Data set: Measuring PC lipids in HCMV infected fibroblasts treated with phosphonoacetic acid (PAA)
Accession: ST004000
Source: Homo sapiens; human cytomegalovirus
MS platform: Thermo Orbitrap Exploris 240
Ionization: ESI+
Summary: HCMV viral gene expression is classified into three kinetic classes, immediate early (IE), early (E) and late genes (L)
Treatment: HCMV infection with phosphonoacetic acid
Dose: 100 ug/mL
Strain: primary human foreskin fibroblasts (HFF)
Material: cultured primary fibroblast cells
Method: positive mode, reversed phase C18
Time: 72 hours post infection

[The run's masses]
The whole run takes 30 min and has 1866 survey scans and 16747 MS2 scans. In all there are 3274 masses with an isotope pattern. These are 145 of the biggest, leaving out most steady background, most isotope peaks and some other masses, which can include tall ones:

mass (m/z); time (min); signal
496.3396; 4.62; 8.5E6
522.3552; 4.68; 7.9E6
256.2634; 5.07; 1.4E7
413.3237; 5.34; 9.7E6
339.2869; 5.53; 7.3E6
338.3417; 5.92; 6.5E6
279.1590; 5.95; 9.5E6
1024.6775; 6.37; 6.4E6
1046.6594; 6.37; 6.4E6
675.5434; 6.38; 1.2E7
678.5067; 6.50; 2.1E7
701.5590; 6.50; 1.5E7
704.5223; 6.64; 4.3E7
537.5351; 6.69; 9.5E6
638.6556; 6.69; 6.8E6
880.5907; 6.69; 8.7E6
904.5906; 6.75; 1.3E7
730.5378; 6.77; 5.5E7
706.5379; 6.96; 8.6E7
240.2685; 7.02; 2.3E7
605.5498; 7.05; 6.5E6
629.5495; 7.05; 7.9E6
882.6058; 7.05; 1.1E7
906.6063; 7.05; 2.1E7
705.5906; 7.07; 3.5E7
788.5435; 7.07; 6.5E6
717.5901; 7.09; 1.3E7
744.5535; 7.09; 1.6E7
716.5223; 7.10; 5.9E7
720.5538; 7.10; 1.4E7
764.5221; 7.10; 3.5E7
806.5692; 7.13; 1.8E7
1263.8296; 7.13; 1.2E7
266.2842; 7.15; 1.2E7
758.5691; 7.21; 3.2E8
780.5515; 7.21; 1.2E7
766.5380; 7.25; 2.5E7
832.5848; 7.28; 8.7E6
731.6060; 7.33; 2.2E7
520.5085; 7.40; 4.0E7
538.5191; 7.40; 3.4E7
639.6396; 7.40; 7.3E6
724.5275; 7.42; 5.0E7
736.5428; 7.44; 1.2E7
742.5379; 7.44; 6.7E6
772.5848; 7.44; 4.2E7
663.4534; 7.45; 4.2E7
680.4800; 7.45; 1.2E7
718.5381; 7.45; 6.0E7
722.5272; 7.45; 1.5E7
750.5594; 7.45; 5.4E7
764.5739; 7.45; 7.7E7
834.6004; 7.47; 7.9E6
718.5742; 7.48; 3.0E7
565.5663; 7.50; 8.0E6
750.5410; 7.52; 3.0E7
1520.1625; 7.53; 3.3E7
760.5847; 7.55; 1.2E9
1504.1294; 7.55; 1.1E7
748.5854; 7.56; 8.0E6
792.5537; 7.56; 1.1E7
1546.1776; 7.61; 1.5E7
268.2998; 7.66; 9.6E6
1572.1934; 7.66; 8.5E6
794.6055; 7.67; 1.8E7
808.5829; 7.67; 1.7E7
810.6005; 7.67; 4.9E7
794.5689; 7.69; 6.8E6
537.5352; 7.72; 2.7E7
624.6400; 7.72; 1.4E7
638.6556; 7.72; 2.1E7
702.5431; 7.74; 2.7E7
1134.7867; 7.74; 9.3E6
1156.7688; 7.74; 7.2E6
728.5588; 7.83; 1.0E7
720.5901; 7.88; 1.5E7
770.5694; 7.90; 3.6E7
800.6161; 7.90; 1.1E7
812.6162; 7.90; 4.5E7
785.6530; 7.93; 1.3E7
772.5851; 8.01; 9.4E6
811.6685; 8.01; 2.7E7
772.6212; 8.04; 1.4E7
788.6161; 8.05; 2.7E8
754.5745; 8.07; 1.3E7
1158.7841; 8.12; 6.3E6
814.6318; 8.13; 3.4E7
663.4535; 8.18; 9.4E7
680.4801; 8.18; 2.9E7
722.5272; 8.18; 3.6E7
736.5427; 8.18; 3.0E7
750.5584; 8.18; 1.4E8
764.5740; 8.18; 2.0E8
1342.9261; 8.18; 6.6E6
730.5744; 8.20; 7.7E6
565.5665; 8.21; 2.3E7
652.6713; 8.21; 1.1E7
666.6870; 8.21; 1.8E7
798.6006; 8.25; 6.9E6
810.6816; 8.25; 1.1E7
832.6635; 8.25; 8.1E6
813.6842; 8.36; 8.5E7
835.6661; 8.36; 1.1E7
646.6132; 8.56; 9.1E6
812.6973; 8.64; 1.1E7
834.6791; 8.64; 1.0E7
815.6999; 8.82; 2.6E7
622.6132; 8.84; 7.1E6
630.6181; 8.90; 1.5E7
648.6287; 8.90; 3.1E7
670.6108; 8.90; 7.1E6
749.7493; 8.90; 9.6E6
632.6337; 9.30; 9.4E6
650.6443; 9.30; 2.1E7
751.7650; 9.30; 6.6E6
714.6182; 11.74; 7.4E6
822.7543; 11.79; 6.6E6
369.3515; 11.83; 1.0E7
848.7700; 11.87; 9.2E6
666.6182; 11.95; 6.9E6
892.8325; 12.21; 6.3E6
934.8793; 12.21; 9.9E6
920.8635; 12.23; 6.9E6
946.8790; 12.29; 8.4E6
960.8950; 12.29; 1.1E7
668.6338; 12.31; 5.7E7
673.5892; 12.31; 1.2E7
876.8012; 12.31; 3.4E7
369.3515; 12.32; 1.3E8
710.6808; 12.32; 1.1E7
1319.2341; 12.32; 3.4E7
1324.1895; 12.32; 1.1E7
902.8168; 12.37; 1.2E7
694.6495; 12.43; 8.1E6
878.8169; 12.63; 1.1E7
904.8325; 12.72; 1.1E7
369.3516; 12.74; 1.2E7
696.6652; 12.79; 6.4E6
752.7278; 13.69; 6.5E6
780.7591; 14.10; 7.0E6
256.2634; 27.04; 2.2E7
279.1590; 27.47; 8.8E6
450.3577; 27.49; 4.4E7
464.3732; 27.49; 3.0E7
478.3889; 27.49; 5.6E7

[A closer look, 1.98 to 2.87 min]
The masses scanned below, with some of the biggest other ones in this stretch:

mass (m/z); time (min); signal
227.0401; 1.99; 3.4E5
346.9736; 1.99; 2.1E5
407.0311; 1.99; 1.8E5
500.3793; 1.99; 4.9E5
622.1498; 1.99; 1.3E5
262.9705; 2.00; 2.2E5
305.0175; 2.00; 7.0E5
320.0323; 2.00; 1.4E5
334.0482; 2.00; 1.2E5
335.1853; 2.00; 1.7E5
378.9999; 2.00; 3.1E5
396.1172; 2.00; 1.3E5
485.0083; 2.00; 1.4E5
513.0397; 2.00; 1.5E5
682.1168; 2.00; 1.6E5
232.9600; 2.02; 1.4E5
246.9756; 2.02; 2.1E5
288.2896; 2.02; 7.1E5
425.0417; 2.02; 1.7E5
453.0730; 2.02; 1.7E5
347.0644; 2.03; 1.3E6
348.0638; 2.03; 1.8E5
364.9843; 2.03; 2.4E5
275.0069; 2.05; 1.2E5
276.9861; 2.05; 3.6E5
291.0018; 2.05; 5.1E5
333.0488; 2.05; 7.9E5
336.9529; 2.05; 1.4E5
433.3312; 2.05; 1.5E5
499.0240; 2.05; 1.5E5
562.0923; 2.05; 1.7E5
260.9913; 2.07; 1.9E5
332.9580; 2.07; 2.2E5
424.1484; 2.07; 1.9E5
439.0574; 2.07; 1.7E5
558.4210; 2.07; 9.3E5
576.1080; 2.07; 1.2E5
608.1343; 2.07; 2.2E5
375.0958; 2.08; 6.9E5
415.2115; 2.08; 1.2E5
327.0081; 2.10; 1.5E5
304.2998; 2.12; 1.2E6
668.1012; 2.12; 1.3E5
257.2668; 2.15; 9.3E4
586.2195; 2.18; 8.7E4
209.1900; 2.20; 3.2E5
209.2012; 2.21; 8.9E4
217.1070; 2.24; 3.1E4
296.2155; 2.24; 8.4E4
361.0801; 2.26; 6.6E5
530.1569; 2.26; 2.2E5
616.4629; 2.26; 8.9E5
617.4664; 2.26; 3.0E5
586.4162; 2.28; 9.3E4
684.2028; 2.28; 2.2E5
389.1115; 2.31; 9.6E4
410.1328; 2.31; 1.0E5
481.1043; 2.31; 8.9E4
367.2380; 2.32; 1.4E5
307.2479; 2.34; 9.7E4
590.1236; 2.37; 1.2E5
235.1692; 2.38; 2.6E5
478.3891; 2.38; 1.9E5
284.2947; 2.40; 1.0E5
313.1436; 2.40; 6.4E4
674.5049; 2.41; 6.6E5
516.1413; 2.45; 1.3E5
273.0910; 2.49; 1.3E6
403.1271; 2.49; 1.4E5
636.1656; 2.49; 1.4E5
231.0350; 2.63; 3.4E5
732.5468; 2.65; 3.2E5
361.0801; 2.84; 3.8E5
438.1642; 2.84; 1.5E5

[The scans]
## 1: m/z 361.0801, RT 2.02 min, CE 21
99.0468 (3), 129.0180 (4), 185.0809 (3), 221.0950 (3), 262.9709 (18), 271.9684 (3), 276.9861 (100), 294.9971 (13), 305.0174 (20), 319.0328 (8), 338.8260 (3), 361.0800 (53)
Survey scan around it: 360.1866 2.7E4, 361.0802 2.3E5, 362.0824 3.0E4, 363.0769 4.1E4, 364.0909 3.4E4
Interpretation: Likely metal adduct ion.

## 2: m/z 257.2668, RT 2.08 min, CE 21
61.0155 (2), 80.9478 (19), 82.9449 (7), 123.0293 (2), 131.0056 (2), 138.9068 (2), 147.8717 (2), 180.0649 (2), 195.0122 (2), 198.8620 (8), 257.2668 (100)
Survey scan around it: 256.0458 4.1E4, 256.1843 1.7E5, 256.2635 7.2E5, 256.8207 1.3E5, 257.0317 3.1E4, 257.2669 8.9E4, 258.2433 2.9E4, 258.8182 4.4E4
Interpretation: Likely inorganic or metal-containing ion. The spectrum may be mixed.

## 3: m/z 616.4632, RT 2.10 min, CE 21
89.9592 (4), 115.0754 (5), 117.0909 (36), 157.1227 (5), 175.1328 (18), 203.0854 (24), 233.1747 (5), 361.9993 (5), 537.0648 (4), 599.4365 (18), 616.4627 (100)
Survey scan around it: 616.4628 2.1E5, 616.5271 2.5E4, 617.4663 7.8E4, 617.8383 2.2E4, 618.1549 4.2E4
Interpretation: Tentatively PPG (10), CC(O)COC(C)COC(C)COC(C)COC(C)COC(C)COC(C)COC(C)COC(C)COC(C)CO (C30H62O11, [M+NH4]+). Likely class: Organooxygen compounds.
Fragment ions:
- m/z 616.4627 precursor
- m/z 599.4365 C30H63O11+
- m/z 233.1747 C12H25O4+
- m/z 203.0854 C16H11+
- m/z 175.1328 C9H19O3+
- m/z 157.1227 C9H17O2+
- m/z 117.0909 C6H13O2+
- m/z 115.0754 C6H11O2+
Chance of each structure for C30H62O11 [M+NH4]+:
- PPG (10), CC(O)COC(C)COC(C)COC(C)COC(C)COC(C)COC(C)COC(C)COC(C)COC(C)CO (0.54)
- not listed (0.46)

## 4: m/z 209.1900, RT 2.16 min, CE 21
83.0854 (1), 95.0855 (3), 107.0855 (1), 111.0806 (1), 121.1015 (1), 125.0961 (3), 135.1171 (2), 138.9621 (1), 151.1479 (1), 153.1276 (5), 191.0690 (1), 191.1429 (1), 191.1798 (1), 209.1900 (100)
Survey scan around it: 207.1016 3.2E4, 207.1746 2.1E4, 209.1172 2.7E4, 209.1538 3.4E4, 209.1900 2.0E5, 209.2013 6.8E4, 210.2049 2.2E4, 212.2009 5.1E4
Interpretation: Composition C14H25O+; not identified further.
Fragment ions:
- m/z 209.1900 precursor
- m/z 191.1798 C14H23+
- m/z 153.1276 C10H17O+
- m/z 151.1479 C11H19+
- m/z 135.1171 C10H15+
- m/z 125.0961 C8H13O+
- m/z 121.1015 C9H13+
- m/z 111.0806 C7H11O+
- m/z 107.0855 C8H11+
- m/z 95.0855 C7H11+
- m/z 83.0854 C6H11+

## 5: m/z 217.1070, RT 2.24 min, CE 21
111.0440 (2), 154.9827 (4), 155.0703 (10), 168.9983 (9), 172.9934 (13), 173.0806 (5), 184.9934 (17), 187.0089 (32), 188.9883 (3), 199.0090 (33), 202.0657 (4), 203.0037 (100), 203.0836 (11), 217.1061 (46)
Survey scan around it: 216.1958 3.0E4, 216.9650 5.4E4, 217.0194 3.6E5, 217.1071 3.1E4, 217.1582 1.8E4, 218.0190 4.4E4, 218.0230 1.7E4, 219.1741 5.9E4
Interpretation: Tentative composition C10H17O5+. The call may need more than this one scan. The spectrum may be mixed.

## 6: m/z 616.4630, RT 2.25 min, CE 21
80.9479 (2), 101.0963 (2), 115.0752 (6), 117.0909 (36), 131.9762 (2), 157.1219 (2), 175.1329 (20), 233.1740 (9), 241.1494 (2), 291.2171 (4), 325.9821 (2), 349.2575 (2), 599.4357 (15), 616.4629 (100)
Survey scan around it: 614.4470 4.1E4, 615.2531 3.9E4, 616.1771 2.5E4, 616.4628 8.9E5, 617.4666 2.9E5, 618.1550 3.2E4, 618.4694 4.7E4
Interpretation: PPG (10), CC(O)COC(C)COC(C)COC(C)COC(C)COC(C)COC(C)COC(C)COC(C)COC(C)CO or a close isomer (C30H62O11, [M+NH4]+). Likely class: Organooxygen compounds.
Fragment ions:
- m/z 616.4629 precursor
- m/z 599.4357 C30H63O11+
- m/z 291.2171 C15H31O5+
- m/z 233.1740 C12H25O4+
- m/z 175.1329 C9H19O3+
- m/z 157.1219 C9H17O2+
- m/z 117.0909 C6H13O2+
- m/z 115.0752 C6H11O2+
- m/z 101.0963 C6H13O+
Chance of each structure for C30H62O11 [M+NH4]+:
- PPG (10), CC(O)COC(C)COC(C)COC(C)COC(C)COC(C)COC(C)COC(C)COC(C)COC(C)CO (0.46)
- CC(O)COC(C)COC(C)COC(C)COC(C)COCC(C)OCC(C)OCC(C)OCC(C)OCC(C)O (0.10)
- not listed (0.44)

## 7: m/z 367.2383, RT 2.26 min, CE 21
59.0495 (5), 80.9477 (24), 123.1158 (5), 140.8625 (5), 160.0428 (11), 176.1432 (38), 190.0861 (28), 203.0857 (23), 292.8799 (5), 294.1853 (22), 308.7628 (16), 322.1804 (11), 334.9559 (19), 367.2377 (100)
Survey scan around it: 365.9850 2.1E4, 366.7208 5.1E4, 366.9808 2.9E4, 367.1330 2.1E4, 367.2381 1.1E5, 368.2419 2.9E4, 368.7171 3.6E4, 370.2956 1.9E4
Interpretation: Tentatively 2-Benzyl-2-dimethylamino-1-(4-morpholinophenyl)-1-butanone, CCC(Cc1ccccc1)(C(=O)c1ccc(N2CCOCC2)cc1)N(C)C (C23H30N2O2, [M+H]+).

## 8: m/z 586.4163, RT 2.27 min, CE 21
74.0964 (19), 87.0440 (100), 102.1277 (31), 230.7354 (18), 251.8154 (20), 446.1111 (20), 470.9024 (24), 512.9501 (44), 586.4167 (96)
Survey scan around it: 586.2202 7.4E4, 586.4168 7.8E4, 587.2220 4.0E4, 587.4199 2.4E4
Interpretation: No annotation.

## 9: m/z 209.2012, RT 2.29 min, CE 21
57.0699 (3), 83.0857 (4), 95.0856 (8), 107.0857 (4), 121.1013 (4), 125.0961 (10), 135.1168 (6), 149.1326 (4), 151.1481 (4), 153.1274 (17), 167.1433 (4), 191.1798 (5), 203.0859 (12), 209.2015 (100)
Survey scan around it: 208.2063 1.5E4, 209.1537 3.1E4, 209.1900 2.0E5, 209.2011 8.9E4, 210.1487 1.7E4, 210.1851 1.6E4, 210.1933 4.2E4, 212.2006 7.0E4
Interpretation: Unassigned. The spectrum may be mixed.

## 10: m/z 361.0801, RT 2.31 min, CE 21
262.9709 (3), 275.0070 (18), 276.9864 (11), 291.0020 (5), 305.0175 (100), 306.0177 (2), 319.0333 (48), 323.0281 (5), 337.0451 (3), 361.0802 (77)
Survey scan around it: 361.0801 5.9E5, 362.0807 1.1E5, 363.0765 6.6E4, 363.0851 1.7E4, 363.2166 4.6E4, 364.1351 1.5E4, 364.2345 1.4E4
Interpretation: Likely metal adduct ion.

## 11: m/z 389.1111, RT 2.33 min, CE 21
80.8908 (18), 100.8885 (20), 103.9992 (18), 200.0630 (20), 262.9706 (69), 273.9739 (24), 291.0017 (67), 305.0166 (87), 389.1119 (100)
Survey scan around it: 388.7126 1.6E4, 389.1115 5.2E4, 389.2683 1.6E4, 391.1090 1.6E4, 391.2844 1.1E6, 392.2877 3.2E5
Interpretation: Candidate ion formulas, none certain: C21H26BrO2+, score 0.24.

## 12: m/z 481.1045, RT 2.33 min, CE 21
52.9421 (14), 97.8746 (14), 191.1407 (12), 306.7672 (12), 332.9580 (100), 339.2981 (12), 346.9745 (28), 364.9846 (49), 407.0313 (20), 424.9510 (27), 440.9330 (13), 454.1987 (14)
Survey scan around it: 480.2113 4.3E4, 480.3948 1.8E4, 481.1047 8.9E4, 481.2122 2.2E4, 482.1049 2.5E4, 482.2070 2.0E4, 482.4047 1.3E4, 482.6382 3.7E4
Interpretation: Likely inorganic or metal-containing ion.

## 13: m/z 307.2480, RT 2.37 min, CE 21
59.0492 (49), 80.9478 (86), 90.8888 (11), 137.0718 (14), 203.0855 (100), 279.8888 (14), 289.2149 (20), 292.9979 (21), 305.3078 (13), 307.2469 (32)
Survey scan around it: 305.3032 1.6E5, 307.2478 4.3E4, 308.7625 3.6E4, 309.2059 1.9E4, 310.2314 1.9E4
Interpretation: Composition C16H35O5+; not identified further. This scan alone may not settle the call. Much of the strong signal is not assigned to this ion.

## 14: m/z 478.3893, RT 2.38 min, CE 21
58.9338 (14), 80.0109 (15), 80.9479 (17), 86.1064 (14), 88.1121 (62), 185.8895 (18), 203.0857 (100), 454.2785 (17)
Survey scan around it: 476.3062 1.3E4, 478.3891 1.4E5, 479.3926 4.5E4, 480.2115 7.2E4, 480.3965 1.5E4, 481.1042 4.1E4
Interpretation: Tentative composition C29H52NO4+.

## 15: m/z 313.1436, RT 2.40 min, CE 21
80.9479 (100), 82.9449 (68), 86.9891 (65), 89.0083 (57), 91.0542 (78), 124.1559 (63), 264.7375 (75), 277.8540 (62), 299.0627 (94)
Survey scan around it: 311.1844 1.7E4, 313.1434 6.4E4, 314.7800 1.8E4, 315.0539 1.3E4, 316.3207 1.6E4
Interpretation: Tentative composition C19H21O4+. This scan alone may not settle the call. Much of the strong signal is not assigned to this ion.

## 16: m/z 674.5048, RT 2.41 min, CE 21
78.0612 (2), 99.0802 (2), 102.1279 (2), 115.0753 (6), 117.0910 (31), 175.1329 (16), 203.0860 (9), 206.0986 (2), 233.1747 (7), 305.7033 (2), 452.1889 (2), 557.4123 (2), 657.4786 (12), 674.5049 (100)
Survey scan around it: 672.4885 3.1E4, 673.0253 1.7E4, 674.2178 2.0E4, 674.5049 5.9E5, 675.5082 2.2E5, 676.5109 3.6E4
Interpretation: Tentatively PPG (11), CC(O)COC(C)COC(C)COC(C)COC(C)COC(C)COC(C)COC(C)COC(C)COC(C)COC(C)CO (C33H68O12, [M+NH4]+). Likely class: Organooxygen compounds.
Fragment ions:
- m/z 674.5049 precursor
- m/z 657.4786 C33H69O12+
- m/z 233.1747 C12H25O4+
- m/z 203.0860 C16H11+
- m/z 175.1329 C9H19O3+
- m/z 117.0910 C6H13O2+
- m/z 115.0753 C6H11O2+
- m/z 99.0802 C6H11O+
Chance of each structure for C33H68O12 [M+NH4]+:
- PPG (11), CC(O)COC(C)COC(C)COC(C)COC(C)COC(C)COC(C)COC(C)COC(C)COC(C)COC(C)CO (0.67)
- not listed (0.33)

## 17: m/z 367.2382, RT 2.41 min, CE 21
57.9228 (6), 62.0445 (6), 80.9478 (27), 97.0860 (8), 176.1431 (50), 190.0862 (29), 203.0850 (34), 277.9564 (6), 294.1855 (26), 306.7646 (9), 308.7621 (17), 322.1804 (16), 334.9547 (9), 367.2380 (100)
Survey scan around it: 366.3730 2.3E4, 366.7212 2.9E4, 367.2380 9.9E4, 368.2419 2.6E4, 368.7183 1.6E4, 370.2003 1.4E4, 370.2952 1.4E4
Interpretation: Tentatively 2-Benzyl-2-dimethylamino-1-(4-morpholinophenyl)-1-butanone, CCC(Cc1ccccc1)(C(=O)c1ccc(N2CCOCC2)cc1)N(C)C (C23H30N2O2, [M+H]+).

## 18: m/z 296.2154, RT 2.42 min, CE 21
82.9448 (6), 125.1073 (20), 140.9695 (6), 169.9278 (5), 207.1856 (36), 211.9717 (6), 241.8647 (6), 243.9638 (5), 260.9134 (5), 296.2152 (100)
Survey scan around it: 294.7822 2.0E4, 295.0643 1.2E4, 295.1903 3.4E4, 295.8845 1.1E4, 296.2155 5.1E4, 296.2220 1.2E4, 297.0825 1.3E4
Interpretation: Candidate ion formulas, none certain: C16H30N3S+, score 0.21.

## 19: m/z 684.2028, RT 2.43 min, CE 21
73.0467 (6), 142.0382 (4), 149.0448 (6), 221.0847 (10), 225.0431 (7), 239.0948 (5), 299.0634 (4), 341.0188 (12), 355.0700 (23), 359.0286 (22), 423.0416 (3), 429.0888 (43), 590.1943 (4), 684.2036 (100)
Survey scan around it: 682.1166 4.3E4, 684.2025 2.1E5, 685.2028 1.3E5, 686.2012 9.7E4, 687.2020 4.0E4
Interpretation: Likely siloxane background ion.

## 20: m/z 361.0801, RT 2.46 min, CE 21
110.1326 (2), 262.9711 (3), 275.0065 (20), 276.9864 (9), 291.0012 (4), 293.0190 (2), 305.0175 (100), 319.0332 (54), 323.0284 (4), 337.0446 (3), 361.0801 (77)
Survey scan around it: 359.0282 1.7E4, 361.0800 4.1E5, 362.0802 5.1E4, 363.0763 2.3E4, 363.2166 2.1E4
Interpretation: Likely metal adduct ion.

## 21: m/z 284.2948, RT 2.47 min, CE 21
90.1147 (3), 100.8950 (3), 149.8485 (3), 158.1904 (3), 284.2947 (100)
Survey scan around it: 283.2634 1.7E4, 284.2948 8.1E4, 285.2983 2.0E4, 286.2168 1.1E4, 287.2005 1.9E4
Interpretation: Composition C18H38NO+; not identified further.

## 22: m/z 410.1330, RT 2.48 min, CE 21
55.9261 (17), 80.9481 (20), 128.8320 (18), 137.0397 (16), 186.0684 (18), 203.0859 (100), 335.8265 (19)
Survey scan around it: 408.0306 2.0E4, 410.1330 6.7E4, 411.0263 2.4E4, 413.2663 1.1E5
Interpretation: Candidate ion formulas, none certain: C19H19F3N3O4+, score 0.14.

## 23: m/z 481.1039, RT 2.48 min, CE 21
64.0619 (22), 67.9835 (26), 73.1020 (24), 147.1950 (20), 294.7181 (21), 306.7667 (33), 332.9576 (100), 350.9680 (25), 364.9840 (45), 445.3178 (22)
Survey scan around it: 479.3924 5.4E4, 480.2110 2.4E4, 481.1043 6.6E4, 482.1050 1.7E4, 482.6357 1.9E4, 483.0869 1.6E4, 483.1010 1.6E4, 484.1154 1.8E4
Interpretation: Likely inorganic or metal-containing ion.

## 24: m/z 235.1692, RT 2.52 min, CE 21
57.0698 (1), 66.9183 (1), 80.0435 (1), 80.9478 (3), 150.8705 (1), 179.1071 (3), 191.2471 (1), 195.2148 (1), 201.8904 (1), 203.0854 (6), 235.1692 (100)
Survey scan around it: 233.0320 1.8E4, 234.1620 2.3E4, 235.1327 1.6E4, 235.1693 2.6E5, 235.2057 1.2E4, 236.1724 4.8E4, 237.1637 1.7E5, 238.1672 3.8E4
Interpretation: Tentative composition C15H23O2+. This scan alone may not settle the call.

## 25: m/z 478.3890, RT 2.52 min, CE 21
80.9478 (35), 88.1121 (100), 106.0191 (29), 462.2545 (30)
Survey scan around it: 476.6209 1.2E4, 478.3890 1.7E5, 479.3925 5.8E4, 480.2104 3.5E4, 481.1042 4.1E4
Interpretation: Tentative composition C29H52NO4+. Likely class: Steroids and steroid derivatives.
Fragment ions:
- m/z 88.1121 C5H14N+

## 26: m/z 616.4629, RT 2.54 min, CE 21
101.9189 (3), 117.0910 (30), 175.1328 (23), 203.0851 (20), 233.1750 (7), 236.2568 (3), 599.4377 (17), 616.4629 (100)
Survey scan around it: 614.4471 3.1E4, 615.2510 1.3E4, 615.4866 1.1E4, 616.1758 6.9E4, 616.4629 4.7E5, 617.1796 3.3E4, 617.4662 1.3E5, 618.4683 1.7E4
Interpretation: Tentatively PPG (10), CC(O)COC(C)COC(C)COC(C)COC(C)COC(C)COC(C)COC(C)COC(C)COC(C)CO (C30H62O11, [M+NH4]+). Likely class: Organooxygen compounds.
Fragment ions:
- m/z 616.4629 precursor
- m/z 599.4377 C30H63O11+
- m/z 233.1750 C12H25O4+
- m/z 203.0851 C16H11+
- m/z 175.1328 C9H19O3+
- m/z 117.0910 C6H13O2+
Chance of each structure for C30H62O11 [M+NH4]+:
- PPG (10), CC(O)COC(C)COC(C)COC(C)COC(C)COC(C)COC(C)COC(C)COC(C)COC(C)CO (0.54)
- not listed (0.46)

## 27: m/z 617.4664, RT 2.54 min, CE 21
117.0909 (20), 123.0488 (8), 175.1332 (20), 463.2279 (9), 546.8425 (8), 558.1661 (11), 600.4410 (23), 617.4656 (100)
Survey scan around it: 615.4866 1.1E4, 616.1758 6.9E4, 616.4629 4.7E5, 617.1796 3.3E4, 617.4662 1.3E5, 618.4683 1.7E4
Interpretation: Composition C30H66NO11+; not identified further. The selected precursor is its M+1 isotope peak.

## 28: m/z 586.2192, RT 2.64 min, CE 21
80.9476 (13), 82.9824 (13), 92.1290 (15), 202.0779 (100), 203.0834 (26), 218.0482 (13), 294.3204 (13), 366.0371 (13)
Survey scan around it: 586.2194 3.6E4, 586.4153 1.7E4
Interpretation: Candidate ion formulas, none certain: C27H37N3NaO8S+, score 0.24.

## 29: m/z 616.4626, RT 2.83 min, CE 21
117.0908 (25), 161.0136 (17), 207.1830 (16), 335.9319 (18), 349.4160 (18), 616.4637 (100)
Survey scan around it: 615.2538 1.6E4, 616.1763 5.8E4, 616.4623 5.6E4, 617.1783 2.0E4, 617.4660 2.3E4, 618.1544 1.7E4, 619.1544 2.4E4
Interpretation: Composition C30H66NO11+; not identified further. This scan alone may not settle the call. The spectrum may be mixed.

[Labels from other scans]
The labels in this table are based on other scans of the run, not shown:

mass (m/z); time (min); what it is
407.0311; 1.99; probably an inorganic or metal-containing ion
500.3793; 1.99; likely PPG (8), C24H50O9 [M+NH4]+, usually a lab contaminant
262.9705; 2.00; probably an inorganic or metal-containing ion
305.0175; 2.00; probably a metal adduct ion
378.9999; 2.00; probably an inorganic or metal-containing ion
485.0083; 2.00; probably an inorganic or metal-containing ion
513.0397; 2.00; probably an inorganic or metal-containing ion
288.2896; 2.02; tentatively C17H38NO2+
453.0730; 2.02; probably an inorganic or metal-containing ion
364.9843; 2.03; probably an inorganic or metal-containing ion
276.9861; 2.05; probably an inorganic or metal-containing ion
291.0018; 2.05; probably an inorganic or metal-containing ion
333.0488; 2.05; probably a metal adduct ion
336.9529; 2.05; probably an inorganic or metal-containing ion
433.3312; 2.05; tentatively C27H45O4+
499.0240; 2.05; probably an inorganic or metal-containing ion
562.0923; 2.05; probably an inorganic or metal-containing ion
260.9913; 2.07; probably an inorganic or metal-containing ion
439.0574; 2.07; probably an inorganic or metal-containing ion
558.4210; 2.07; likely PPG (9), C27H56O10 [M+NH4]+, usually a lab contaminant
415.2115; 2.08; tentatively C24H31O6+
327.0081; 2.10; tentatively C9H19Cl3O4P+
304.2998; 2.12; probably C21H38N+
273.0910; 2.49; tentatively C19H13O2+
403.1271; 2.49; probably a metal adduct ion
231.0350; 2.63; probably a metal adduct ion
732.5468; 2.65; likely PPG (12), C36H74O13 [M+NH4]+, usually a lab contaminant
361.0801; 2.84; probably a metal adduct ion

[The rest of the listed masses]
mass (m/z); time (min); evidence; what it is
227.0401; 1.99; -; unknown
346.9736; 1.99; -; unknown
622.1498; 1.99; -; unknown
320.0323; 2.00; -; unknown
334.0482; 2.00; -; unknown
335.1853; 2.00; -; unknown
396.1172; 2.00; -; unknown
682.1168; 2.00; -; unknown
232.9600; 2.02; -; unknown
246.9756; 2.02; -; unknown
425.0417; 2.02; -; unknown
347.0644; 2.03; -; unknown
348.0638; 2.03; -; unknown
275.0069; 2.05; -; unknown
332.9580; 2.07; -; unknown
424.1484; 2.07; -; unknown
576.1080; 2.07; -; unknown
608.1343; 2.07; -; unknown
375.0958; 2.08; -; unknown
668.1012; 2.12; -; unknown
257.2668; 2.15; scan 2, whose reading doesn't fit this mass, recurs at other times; unknown (perhaps background, or a peak's tail)
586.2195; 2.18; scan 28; unknown
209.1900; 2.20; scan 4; C14H25O+
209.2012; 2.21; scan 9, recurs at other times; unknown (perhaps background, or a peak's tail)
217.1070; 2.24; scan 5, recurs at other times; tentatively C10H17O5+ (the spectrum may be mixed) (perhaps background, or a peak's tail)
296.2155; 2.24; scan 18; unknown
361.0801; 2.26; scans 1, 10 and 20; probably a metal adduct ion
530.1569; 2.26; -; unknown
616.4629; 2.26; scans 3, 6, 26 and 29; PPG (10) or an isomer, C30H62O11 [M+NH4]+, usually a lab contaminant
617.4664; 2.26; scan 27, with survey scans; probably an isotope peak of 616.4629
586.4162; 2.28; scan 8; unknown
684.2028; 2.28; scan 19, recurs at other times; probably a siloxane background ion (perhaps background, or a peak's tail)
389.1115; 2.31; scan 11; unknown
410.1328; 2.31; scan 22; unknown
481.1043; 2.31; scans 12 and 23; probably an inorganic or metal-containing ion
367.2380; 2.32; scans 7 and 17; tentatively 2-Benzyl-2-dimethylamino-1-(4-morpholinophenyl)-1-butanone, C23H30N2O2 [M+H]+, usually a lab contaminant
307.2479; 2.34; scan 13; probably C16H35O5+ (the spectrum may be mixed)
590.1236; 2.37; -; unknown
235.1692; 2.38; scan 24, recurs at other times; tentatively C15H23O2+ (perhaps background, or a peak's tail)
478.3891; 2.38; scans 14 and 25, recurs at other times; tentatively C29H52NO4+ (perhaps background, or a peak's tail)
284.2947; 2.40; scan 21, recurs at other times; probably C18H38NO+ (perhaps background, or a peak's tail)
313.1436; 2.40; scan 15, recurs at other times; tentatively C19H21O4+ (the spectrum may be mixed) (perhaps background, or a peak's tail)
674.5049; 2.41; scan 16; tentatively PPG (11), C33H68O12 [M+NH4]+, usually a lab contaminant
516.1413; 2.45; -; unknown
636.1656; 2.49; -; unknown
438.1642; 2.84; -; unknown